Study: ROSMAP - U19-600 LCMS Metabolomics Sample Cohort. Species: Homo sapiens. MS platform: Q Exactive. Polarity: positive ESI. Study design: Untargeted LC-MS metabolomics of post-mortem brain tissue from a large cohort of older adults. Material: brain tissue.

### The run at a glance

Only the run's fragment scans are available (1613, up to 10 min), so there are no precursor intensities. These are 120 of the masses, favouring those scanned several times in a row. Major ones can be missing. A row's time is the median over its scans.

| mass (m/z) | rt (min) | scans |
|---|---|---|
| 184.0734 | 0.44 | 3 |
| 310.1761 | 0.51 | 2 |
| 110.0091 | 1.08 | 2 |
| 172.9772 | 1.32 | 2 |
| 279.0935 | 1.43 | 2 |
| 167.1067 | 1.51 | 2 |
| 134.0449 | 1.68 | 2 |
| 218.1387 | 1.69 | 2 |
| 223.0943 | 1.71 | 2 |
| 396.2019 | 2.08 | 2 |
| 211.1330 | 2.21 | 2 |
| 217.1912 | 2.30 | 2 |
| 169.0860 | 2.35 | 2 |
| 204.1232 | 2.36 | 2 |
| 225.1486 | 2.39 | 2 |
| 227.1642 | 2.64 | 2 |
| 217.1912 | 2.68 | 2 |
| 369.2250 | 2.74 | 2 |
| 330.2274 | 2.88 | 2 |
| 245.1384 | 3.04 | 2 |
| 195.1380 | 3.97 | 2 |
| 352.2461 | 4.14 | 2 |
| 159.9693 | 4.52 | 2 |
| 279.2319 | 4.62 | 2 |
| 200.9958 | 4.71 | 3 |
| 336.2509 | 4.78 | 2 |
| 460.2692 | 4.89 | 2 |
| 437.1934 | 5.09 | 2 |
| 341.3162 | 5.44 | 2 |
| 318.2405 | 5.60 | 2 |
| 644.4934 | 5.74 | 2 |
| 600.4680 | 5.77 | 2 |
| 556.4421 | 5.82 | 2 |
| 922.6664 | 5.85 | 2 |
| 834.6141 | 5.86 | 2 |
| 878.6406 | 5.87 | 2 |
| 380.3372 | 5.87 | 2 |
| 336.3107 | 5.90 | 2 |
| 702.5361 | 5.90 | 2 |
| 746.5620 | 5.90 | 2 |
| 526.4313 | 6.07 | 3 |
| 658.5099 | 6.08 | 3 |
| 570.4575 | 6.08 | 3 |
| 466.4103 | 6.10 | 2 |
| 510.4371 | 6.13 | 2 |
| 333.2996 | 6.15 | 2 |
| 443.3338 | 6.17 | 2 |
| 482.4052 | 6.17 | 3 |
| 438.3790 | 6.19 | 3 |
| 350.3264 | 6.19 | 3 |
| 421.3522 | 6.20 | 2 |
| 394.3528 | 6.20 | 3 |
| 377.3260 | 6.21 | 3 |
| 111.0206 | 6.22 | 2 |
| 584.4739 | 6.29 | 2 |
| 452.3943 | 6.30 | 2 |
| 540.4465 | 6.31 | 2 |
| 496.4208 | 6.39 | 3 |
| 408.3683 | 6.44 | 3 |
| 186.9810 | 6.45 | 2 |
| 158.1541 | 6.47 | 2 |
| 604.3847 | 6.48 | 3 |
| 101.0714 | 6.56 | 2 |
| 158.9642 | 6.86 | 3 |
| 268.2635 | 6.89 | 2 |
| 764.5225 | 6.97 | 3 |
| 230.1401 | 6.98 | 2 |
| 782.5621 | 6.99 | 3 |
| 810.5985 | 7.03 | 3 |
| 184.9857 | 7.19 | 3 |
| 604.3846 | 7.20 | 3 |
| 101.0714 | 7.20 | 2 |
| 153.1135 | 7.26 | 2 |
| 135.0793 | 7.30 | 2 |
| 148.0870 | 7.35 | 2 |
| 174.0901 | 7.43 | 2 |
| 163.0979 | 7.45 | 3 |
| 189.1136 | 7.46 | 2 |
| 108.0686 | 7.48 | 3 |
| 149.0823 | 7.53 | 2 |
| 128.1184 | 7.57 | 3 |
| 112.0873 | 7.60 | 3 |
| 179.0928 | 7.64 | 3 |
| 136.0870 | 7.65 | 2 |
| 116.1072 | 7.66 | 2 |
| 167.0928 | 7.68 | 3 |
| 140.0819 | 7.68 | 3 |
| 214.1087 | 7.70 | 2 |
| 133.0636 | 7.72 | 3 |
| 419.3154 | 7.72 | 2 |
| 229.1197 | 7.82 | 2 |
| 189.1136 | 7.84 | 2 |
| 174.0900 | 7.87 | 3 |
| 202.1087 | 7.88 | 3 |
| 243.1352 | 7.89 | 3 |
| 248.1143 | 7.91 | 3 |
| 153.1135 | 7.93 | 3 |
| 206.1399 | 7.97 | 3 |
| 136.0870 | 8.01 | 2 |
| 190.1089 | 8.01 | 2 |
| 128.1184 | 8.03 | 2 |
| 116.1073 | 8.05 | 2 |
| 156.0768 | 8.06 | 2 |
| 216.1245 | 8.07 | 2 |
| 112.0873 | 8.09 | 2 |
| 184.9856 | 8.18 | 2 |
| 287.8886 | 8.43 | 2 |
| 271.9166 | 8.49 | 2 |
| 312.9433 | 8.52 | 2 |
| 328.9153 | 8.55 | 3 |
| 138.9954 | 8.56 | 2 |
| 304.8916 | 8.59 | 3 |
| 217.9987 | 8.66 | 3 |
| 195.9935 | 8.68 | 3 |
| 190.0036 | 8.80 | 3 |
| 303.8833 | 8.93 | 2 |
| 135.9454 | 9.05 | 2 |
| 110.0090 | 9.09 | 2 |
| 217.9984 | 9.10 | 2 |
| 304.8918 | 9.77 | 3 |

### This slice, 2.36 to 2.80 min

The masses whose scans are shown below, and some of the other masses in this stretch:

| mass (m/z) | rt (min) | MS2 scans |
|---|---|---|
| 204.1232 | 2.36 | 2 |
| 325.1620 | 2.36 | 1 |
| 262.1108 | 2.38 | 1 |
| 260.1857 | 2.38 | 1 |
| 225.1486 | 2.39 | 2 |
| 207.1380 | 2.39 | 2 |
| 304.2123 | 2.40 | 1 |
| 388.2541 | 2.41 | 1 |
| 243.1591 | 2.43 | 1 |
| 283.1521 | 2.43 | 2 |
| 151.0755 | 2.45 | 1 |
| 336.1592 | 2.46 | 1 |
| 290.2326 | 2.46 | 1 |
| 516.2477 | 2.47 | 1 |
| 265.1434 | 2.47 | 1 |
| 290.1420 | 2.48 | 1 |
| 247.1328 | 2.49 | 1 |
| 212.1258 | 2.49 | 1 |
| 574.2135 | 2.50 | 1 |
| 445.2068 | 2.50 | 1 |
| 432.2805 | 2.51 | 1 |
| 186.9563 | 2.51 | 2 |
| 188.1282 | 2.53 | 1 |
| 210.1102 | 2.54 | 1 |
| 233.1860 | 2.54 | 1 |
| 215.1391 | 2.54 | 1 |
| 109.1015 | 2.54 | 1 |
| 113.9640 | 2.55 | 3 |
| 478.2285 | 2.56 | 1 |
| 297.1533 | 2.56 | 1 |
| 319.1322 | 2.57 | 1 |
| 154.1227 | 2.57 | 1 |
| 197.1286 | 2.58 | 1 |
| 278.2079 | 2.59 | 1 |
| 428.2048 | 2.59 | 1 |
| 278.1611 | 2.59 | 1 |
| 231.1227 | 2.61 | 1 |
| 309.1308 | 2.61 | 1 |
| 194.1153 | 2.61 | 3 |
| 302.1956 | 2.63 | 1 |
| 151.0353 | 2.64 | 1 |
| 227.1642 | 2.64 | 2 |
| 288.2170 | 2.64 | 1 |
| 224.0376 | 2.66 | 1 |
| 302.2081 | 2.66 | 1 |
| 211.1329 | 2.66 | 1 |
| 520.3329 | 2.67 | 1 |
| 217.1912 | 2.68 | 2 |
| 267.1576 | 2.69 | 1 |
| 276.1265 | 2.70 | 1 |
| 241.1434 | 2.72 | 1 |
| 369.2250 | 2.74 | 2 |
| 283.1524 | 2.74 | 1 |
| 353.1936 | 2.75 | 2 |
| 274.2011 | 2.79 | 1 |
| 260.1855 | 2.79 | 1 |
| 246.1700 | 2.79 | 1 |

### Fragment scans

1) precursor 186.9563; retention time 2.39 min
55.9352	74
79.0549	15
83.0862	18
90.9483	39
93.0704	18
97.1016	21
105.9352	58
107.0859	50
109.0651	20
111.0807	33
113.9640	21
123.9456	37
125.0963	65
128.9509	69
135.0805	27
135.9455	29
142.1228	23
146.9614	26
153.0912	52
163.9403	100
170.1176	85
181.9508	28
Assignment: Reads as inorganic or metal-containing ion. (p = 0.80)

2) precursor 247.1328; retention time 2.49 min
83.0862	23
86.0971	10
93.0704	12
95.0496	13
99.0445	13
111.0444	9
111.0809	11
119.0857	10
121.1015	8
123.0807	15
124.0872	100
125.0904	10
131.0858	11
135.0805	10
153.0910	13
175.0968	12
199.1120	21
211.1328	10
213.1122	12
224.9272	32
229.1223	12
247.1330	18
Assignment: Mass differences fit H2O to 229.1223. Low-mass fragments fit 135.0805 C9H11O+, 131.0858 C10H11+, 124.0872 C6H10N3+, 123.0807 C8H11O+, 121.1015 C9H13+, 119.0857 C9H11+, 111.0809 C7H11O+, 111.0444 C6H7O2+, 99.0445 C5H7O2+, 95.0496 C6H7O+, 93.0704 C7H9+, 86.0971 C5H12N+, 83.0862 C6H11+.

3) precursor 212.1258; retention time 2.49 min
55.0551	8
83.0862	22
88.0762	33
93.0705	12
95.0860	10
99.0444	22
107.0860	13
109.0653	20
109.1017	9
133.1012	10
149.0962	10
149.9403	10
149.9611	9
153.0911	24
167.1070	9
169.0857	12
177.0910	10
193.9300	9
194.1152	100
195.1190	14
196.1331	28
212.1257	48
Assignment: Candidate ion formulas, none certain: C9H19NNaO3+, score 0.36. Mass differences fit H2O to 194.1152. Low-mass fragments fit 88.0762 C4H10NO+, 83.0862 C6H11+.

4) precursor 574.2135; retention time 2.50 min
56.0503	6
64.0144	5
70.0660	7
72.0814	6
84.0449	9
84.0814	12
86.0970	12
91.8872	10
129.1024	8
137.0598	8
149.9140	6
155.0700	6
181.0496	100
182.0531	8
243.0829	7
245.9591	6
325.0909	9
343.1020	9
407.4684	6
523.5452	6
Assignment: Low-mass fragments fit 129.1024 C6H13N2O+, 86.0970 C5H12N+, 84.0814 C5H10N+, 84.0449 C4H6NO+, 72.0814 C4H10N+.

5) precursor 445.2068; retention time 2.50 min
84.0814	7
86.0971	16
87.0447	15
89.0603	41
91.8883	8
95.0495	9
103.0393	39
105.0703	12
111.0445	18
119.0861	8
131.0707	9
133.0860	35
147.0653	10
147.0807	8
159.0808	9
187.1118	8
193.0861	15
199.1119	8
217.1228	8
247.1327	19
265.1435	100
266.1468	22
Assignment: Mass differences fit C6H12O6 to 265.1435. Low-mass fragments fit 147.0807 C10H11O+, 133.0860 C6H13O3+, 131.0707 C6H11O3+, 119.0861 C9H11+, 111.0445 C6H7O2+, 105.0703 C8H9+, 103.0393 C4H7O3+, 95.0495 C6H7O+, 89.0603 C4H9O2+, 87.0447 C4H7O2+, 86.0971 C5H12N+, 84.0814 C5H10N+.

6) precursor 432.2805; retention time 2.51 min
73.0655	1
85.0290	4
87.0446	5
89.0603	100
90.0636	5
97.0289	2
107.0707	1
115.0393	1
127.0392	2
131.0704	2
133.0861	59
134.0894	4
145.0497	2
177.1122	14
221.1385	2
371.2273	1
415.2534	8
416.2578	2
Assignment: [M+NH4]+ of C18H38O10, probably Nonaethylene glycol, OCCOCCOCCOCCOCCOCCOCCOCCOCCO. (p = 0.87). Likely class: Organooxygen compounds.
Peak assignments:
- 87.0446 C4H7O2+
- 89.0603 C4H9O2+
- 133.0861 C6H13O3+
- 177.1122 C8H17O4+
Ranked candidates for C18H38O10 [M+NH4]+:
- Nonaethylene glycol, OCCOCCOCCOCCOCCOCCOCCOCCOCCO: 87%
- something else: 13%

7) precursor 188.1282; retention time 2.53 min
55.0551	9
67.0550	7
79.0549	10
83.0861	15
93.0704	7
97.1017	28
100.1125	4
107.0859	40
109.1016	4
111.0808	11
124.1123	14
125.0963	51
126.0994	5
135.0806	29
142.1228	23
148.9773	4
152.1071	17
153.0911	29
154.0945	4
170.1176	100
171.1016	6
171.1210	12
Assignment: Tentatively 9-amino-9-oxononanoic acid, NC(=O)CCCCCCCC(=O)O (C9H17NO3, [M+H]+). (p = 0.52).
Peak assignments:
- 55.0551 C4H7+
- 67.0550 C5H7+
- 79.0549 C6H7+
- 83.0861 C6H11+
- 93.0704 C7H9+
- 97.1017 C7H13+
- 107.0859 C8H11+
- 111.0808 C7H11O+
- 124.1123 C8H14N+
- 125.0963 C8H13O+
- 135.0806 C9H11O+
- 142.1228 C8H16NO+
- 152.1071 C9H14NO+
- 153.0911 C9H13O2+
- 170.1176 C9H16NO2+
- 171.1016 C9H15O3+
Ranked candidates for C9H17NO3 [M+H]+:
- 9-amino-9-oxononanoic acid, NC(=O)CCCCCCCC(=O)O: 52%
- 8-amino-7-oxononanoic acid, CC(N)C(=O)CCCCCC(=O)O: 7%
- 8-amino-2-methyl-8-oxooctanoic acid, CC(CCCCCC(N)=O)C(=O)O: 5%
- something else: 36%

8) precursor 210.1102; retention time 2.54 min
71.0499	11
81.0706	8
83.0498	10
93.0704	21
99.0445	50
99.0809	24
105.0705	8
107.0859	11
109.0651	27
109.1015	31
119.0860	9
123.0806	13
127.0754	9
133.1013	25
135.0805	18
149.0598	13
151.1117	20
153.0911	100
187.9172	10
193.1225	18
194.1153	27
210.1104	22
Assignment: Appears at about the same time as scan 7, and the two masses fit one molecule, C9H17NO3, as [M+H]+ there and [M+Na]+ here. The ion is then C9H17NNaO3+.
Peak assignments:
- 71.0499 C4H7O+
- 81.0706 C6H9+
- 83.0498 C5H7O+
- 93.0704 C7H9+
- 99.0445 C5H7O2+
- 99.0809 C6H11O+
- 105.0705 C8H9+
- 107.0859 C8H11+
- 109.0651 C7H9O+
- 109.1015 C8H13+
- 119.0860 C9H11+
- 123.0806 C8H11O+
- 127.0754 C7H11O2+
- 135.0805 C9H11O+
- 153.0911 C9H13O2+
- 210.1104 C9H17NNaO3+ (precursor)

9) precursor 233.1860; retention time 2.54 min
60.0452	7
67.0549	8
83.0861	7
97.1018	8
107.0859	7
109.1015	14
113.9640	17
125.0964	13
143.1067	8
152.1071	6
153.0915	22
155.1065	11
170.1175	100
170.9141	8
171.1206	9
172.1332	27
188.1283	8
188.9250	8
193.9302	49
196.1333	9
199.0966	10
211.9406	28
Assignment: Best ion formula, uncertain: C11H25N2O3+. This ion alone may not settle the call. (p = 0.86).
Peak assignments:
- 60.0452 C2H6NO+
- 67.0549 C5H7+
- 83.0861 C6H11+
- 97.1018 C7H13+
- 107.0859 C8H11+
- 109.1015 C8H13+
- 125.0964 C8H13O+
- 143.1067 C8H15O2+
- 152.1071 C9H14NO+
- 155.1065 C9H15O2+
- 170.1175 C9H16NO2+
- 172.1332 C9H18NO2+
- 188.1283 C9H18NO3+

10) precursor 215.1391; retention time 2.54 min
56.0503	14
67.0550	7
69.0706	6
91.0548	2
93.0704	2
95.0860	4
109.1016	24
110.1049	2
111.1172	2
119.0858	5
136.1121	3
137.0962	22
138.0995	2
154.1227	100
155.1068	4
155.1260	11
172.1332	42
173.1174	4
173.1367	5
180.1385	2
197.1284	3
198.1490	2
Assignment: [M+H]+ of C10H18N2O3, probably Dethiobiotin, CC1NC(=O)NC1CCCCCC(=O)O. (p = 0.78).
Peak assignments:
- 56.0503 C3H6N+
- 67.0550 C5H7+
- 69.0706 C5H9+
- 95.0860 C7H11+
- 109.1016 C8H13+
- 119.0858 C9H11+
- 137.0962 C9H13O+
- 154.1227 C9H16NO+
- 155.1068 C9H15O2+
- 172.1332 C9H18NO2+
Ranked candidates for C10H18N2O3 [M+H]+:
- Dethiobiotin, CC1NC(=O)NC1CCCCCC(=O)O: 78%
- something else: 22%

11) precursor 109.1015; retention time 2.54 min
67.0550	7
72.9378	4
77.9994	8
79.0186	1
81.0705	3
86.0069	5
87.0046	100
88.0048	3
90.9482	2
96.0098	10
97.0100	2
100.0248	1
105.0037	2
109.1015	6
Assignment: Composition C8H13+; not identified further. This scan alone may not settle the call. Some main peaks are unassigned, so the spectrum may be mixed.

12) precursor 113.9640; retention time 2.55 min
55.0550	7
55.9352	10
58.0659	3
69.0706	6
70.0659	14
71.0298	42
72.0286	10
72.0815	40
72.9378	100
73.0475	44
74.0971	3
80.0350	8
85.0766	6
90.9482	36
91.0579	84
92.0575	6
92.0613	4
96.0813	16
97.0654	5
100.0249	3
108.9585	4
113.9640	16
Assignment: Likely iron adduct ion: FeC2H4NO+. This scan alone may not settle the call. (p = 0.95)

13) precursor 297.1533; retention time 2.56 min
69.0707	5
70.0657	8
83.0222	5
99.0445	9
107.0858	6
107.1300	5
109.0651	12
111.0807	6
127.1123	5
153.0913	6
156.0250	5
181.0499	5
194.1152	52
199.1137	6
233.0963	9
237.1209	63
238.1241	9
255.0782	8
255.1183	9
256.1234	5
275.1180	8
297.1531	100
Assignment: Low-mass fragments fit 127.1123 C8H15O+, 111.0807 C7H11O+, 109.0651 C7H9O+, 107.0858 C8H11+, 99.0445 C5H7O2+, 70.0657 C4H8N+.

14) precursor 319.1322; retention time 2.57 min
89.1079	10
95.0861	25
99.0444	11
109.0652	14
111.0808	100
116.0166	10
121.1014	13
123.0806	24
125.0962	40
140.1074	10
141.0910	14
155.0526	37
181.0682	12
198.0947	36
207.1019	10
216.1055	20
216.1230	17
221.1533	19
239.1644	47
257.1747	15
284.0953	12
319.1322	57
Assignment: Best ion formula, uncertain: C13H23N2O5S+. (p = 0.61).
Peak assignments:
- 89.1079 C4H13N2+
- 95.0861 C7H11+
- 99.0444 C5H7O2+
- 109.0652 C7H9O+
- 111.0808 C7H11O+
- 116.0166 C4H6NOS+
- 121.1014 C9H13+
- 123.0806 C8H11O+
- 125.0962 C8H13O+
- 140.1074 C8H14NO+
- 141.0910 C8H13O2+
- 155.0526 C8H11OS+
- 181.0682 C10H13OS+
- 198.0947 C10H16NOS+
- 207.1019 C12H15O3+
- 216.1055 C10H18NO2S+
- 216.1230 C10H18NO4+
- 284.0953 C13H18NO4S+
- 319.1322 C13H23N2O5S+ (precursor)
Ranked candidates for C13H22N2O5S [M+H]+:
- O=C(O)CCCCCCC1NC(C(=O)NCC(=O)O)CS1 (in silico): 12%
- something else: 88%

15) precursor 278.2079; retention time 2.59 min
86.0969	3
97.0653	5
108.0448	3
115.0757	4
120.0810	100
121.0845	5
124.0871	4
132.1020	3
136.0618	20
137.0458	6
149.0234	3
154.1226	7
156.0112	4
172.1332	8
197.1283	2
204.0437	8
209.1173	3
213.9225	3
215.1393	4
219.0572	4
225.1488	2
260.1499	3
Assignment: Low-mass fragments fit 136.0618 C5H6N5+, 97.0653 C6H9O+.

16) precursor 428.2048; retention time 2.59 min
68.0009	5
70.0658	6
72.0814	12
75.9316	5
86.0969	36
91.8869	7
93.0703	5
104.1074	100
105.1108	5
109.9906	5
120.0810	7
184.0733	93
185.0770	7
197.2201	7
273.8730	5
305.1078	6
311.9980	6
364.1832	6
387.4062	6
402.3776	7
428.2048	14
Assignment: Likely the lipid LPC 9:1;O2 (C17H34NO9P, [M+H]+). (p = 0.74).
Peak assignments:
- 70.0658 C4H8N+
- 72.0814 C4H10N+
- 86.0969 C5H12N+
- 93.0703 C7H9+
- 104.1074 C5H14NO+
- 120.0810 C8H10N+
- 184.0733 C5H15NO4P+
- 428.2048 C17H35NO9P+ (precursor)

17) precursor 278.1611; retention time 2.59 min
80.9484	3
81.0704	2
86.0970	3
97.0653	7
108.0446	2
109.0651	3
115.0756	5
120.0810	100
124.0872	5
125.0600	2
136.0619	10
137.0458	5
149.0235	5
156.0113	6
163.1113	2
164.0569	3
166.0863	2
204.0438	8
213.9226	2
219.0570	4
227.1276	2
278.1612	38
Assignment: Candidate ion formulas, none certain: C13H20N5O2+, score 0.84. If right, neutral C13H19N5O2, [M+H]+. Assuming C13H20N5O2+: assigned ions: 137.0458 C5H5N4O+, 136.0619 C5H6N5+, 124.0872 C6H10N3+, 120.0810 C8H10N+, 115.0756 C6H11O2+, 97.0653 C6H9O+.

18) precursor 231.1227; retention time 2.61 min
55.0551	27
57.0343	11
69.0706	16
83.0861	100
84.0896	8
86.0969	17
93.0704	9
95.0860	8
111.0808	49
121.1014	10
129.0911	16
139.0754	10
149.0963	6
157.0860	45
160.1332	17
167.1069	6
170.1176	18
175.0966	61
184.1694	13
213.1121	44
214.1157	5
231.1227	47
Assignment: Mass differences fit H2O to 213.1121, C6H10O5 to 69.0706. Low-mass fragments fit 170.1176 C9H16NO2+, 157.0860 C8H13O3+, 129.0911 C7H13O2+, 121.1014 C9H13+, 111.0808 C7H11O+, 95.0860 C7H11+, 93.0704 C7H9+, 86.0969 C5H12N+, 83.0861 C6H11+.

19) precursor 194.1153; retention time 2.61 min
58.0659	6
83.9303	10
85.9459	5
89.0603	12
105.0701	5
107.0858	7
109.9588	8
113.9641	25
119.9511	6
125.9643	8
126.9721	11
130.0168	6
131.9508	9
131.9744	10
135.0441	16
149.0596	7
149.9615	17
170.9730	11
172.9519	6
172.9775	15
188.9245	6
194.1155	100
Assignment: Reads as inorganic or metal-containing ion. This scan alone may not settle the call. (p = 0.78)

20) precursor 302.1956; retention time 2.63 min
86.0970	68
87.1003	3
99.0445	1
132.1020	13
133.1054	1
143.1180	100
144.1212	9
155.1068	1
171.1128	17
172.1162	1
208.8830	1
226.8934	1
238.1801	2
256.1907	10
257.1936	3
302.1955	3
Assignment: Best ion formula, uncertain: C15H28NO5+. This scan alone may not settle the call. Some main peaks are unassigned, so the spectrum may be mixed.

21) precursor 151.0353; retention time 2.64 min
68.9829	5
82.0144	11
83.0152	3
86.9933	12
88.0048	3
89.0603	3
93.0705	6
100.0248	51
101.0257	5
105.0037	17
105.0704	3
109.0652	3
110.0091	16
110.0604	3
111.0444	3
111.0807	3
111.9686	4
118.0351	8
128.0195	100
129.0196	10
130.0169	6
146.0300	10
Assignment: Likely magnesium adduct ion: MgC5H7N2O2+. (p = 0.79)

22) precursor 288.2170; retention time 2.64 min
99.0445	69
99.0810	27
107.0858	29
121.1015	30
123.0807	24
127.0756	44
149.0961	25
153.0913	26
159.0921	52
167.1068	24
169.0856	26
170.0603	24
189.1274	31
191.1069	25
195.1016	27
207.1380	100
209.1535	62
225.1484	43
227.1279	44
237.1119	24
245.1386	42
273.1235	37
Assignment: Ion C15H30NO4+, likely [M+NH4]+ of C15H26O4; structure open. (p = 0.76).
Peak assignments:
- 99.0445 C5H7O2+
- 99.0810 C6H11O+
- 107.0858 C8H11+
- 121.1015 C9H13+
- 123.0807 C8H11O+
- 127.0756 C7H11O2+
- 149.0961 C10H13O+
- 153.0913 C9H13O2+
- 189.1274 C13H17O+
- 207.1380 C13H19O2+
- 209.1535 C13H21O2+
- 225.1484 C13H21O3+

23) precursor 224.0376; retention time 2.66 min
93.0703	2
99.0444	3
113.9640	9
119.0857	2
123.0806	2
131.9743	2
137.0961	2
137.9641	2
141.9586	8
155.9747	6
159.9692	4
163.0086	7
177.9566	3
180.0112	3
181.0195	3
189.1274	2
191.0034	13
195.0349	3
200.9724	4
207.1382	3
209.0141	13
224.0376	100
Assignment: Ion C10H10NO3S+, likely [M+H]+ of C10H9NO3S; structure open. (p = 0.84).
Peak assignments:
- 93.0703 C7H9+
- 99.0444 C5H7O2+
- 113.9640 C3NO2S+
- 163.0086 C8H5NOS+•
- 180.0112 C8H6NO2S+
- 181.0195 C8H7NO2S+•
- 191.0034 C9H5NO2S+•
- 195.0349 C9H9NO2S+•
- 209.0141 C9H7NO3S+•
- 224.0376 C10H10NO3S+ (precursor)

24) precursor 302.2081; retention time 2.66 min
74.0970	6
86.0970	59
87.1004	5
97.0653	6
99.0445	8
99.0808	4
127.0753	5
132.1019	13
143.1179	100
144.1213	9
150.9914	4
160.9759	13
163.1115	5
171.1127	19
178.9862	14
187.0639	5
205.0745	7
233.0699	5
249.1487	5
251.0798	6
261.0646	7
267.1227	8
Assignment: Ion C14H28N3O4+, likely [M+H]+ of C14H27N3O4; structure open. (p = 0.85).
Peak assignments:
- 74.0970 C4H12N+
- 86.0970 C5H12N+
- 97.0653 C6H9O+
- 99.0445 C5H7O2+
- 99.0808 C6H11O+
- 127.0753 C7H11O2+
- 132.1019 C6H14NO2+
- 143.1179 C7H15N2O+
- 163.1115 C11H15O+
- 171.1127 C8H15N2O2+

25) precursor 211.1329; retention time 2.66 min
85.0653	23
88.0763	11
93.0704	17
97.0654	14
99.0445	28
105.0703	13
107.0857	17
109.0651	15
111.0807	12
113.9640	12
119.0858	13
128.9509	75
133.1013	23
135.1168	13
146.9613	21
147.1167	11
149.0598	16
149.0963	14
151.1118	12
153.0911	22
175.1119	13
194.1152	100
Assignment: Ion C12H19O3+, likely [M+H]+ of C12H18O3; structure open. (p = 0.90).
Peak assignments:
- 85.0653 C5H9O+
- 93.0704 C7H9+
- 97.0654 C6H9O+
- 99.0445 C5H7O2+
- 105.0703 C8H9+
- 107.0857 C8H11+
- 109.0651 C7H9O+
- 111.0807 C7H11O+
- 119.0858 C9H11+
- 133.1013 C10H13+
- 135.1168 C10H15+
- 147.1167 C11H15+
- 149.0598 C9H9O2+
- 149.0963 C10H13O+
- 151.1118 C10H15O+
- 153.0911 C9H13O2+
- 175.1119 C12H15O+

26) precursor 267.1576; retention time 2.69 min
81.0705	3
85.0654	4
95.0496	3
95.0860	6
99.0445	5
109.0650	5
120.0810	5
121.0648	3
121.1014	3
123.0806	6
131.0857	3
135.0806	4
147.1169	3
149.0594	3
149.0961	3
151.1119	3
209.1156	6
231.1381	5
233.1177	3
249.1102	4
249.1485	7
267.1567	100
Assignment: Mass differences fit H2O to 249.1485, 2 H2O to 231.1381. Low-mass fragments fit 151.1119 C10H15O+, 149.0961 C10H13O+, 147.1169 C11H15+, 135.0806 C9H11O+, 131.0857 C10H11+, 123.0806 C8H11O+, 121.1014 C9H13+, 121.0648 C8H9O+, 120.0810 C8H10N+, 109.0650 C7H9O+, 99.0445 C5H7O2+, 95.0860 C7H11+, 85.0654 C5H9O+, 81.0705 C6H9+.

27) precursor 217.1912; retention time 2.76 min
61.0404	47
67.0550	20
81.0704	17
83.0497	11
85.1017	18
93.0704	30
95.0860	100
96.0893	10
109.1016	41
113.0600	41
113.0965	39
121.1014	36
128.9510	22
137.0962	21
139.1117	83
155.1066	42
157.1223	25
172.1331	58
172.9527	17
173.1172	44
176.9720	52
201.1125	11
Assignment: Composition C11H25N2O2+; not identified further. This ion alone may not settle the call. (p = 0.92).
Peak assignments:
- 67.0550 C5H7+
- 81.0704 C6H9+
- 83.0497 C5H7O+
- 85.1017 C6H13+
- 93.0704 C7H9+
- 95.0860 C7H11+
- 109.1016 C8H13+
- 113.0600 C6H9O2+
- 113.0965 C7H13O+
- 121.1014 C9H13+
- 139.1117 C9H15O+
- 157.1223 C9H17O2+
- 172.1331 C9H18NO2+

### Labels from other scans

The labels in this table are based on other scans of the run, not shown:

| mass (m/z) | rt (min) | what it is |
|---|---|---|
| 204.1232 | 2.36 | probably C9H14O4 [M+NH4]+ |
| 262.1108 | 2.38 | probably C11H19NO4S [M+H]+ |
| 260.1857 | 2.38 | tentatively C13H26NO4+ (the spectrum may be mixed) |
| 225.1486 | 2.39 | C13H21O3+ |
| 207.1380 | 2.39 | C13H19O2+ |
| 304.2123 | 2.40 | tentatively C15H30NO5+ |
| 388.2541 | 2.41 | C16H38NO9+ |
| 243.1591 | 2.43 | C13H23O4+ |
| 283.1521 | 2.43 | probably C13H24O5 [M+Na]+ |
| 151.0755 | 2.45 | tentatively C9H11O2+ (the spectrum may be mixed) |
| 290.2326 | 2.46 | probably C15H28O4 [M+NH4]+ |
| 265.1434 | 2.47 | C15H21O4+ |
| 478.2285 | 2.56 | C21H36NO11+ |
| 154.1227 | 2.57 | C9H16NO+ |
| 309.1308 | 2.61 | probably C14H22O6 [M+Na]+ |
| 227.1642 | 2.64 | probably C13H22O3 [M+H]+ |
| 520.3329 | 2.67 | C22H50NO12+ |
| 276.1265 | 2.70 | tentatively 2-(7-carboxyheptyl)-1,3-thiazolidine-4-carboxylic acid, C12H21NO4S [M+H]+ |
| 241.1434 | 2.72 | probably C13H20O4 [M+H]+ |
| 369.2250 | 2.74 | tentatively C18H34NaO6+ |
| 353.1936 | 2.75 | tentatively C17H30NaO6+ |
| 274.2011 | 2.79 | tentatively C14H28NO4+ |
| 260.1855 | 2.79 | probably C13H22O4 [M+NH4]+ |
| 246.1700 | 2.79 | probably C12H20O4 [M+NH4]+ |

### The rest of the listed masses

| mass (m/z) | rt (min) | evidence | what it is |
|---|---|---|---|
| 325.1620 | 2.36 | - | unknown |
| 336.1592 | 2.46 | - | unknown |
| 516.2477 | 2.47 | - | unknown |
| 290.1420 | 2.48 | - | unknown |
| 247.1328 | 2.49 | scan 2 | unknown |
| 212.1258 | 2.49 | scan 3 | unknown |
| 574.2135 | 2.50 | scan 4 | unknown |
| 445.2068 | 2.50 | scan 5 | unknown |
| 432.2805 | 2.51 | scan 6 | likely Nonaethylene glycol, C18H38O10 [M+NH4]+, usually a lab contaminant |
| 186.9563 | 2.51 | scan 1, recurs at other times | probably an inorganic or metal-containing ion (perhaps background, or a peak's tail) |
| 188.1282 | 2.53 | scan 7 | tentatively 9-amino-9-oxononanoic acid, C9H17NO3 [M+H]+ |
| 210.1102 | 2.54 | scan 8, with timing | probably [M+Na]+ of the molecule that gives 188.1282 (tentatively 9-amino-9-oxononanoic acid) |
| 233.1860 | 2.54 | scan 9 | tentatively C11H25N2O3+ |
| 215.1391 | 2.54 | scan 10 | likely Dethiobiotin, C10H18N2O3 [M+H]+ |
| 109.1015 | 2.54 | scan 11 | probably C8H13+ (the spectrum may be mixed) |
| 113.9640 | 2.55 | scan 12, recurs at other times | probably an iron adduct ion (perhaps background, or a peak's tail) |
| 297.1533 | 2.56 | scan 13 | unknown |
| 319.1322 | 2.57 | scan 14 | tentatively C13H23N2O5S+ |
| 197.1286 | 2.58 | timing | probably [M+H-H2O]+ of the molecule that gives 215.1391 (likely Dethiobiotin) |
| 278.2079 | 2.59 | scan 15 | unknown |
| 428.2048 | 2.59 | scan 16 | likely LPC 9:1;O2, C17H34NO9P [M+H]+ |
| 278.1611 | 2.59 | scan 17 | unknown |
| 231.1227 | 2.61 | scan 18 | unknown |
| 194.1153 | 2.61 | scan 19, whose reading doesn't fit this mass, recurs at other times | unknown (perhaps background, or a peak's tail) |
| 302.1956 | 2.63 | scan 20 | tentatively C15H28NO5+ (the spectrum may be mixed) |
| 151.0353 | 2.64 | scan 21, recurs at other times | probably a magnesium adduct ion (perhaps background, or a peak's tail) |
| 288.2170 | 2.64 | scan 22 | probably C15H26O4 [M+NH4]+ |
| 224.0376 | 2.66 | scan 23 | probably C10H9NO3S [M+H]+ |
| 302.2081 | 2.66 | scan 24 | probably C14H27N3O4 [M+H]+ |
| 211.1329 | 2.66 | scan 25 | probably C12H18O3 [M+H]+ |
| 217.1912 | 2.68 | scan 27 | probably C11H25N2O2+ |
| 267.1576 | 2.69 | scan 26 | unknown |
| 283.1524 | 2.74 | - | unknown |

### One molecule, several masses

- At 2.53 min, 2 masses probably come from one molecule, tentatively 9-amino-9-oxononanoic acid (C9H17NO3): 188.1282 [M+H]+ and 210.1102 [M+Na]+.
- At 2.54 min, 2 masses probably come from one molecule, likely Dethiobiotin (C10H18N2O3): 215.1391 [M+H]+ and 197.1286 [M+H-H2O]+.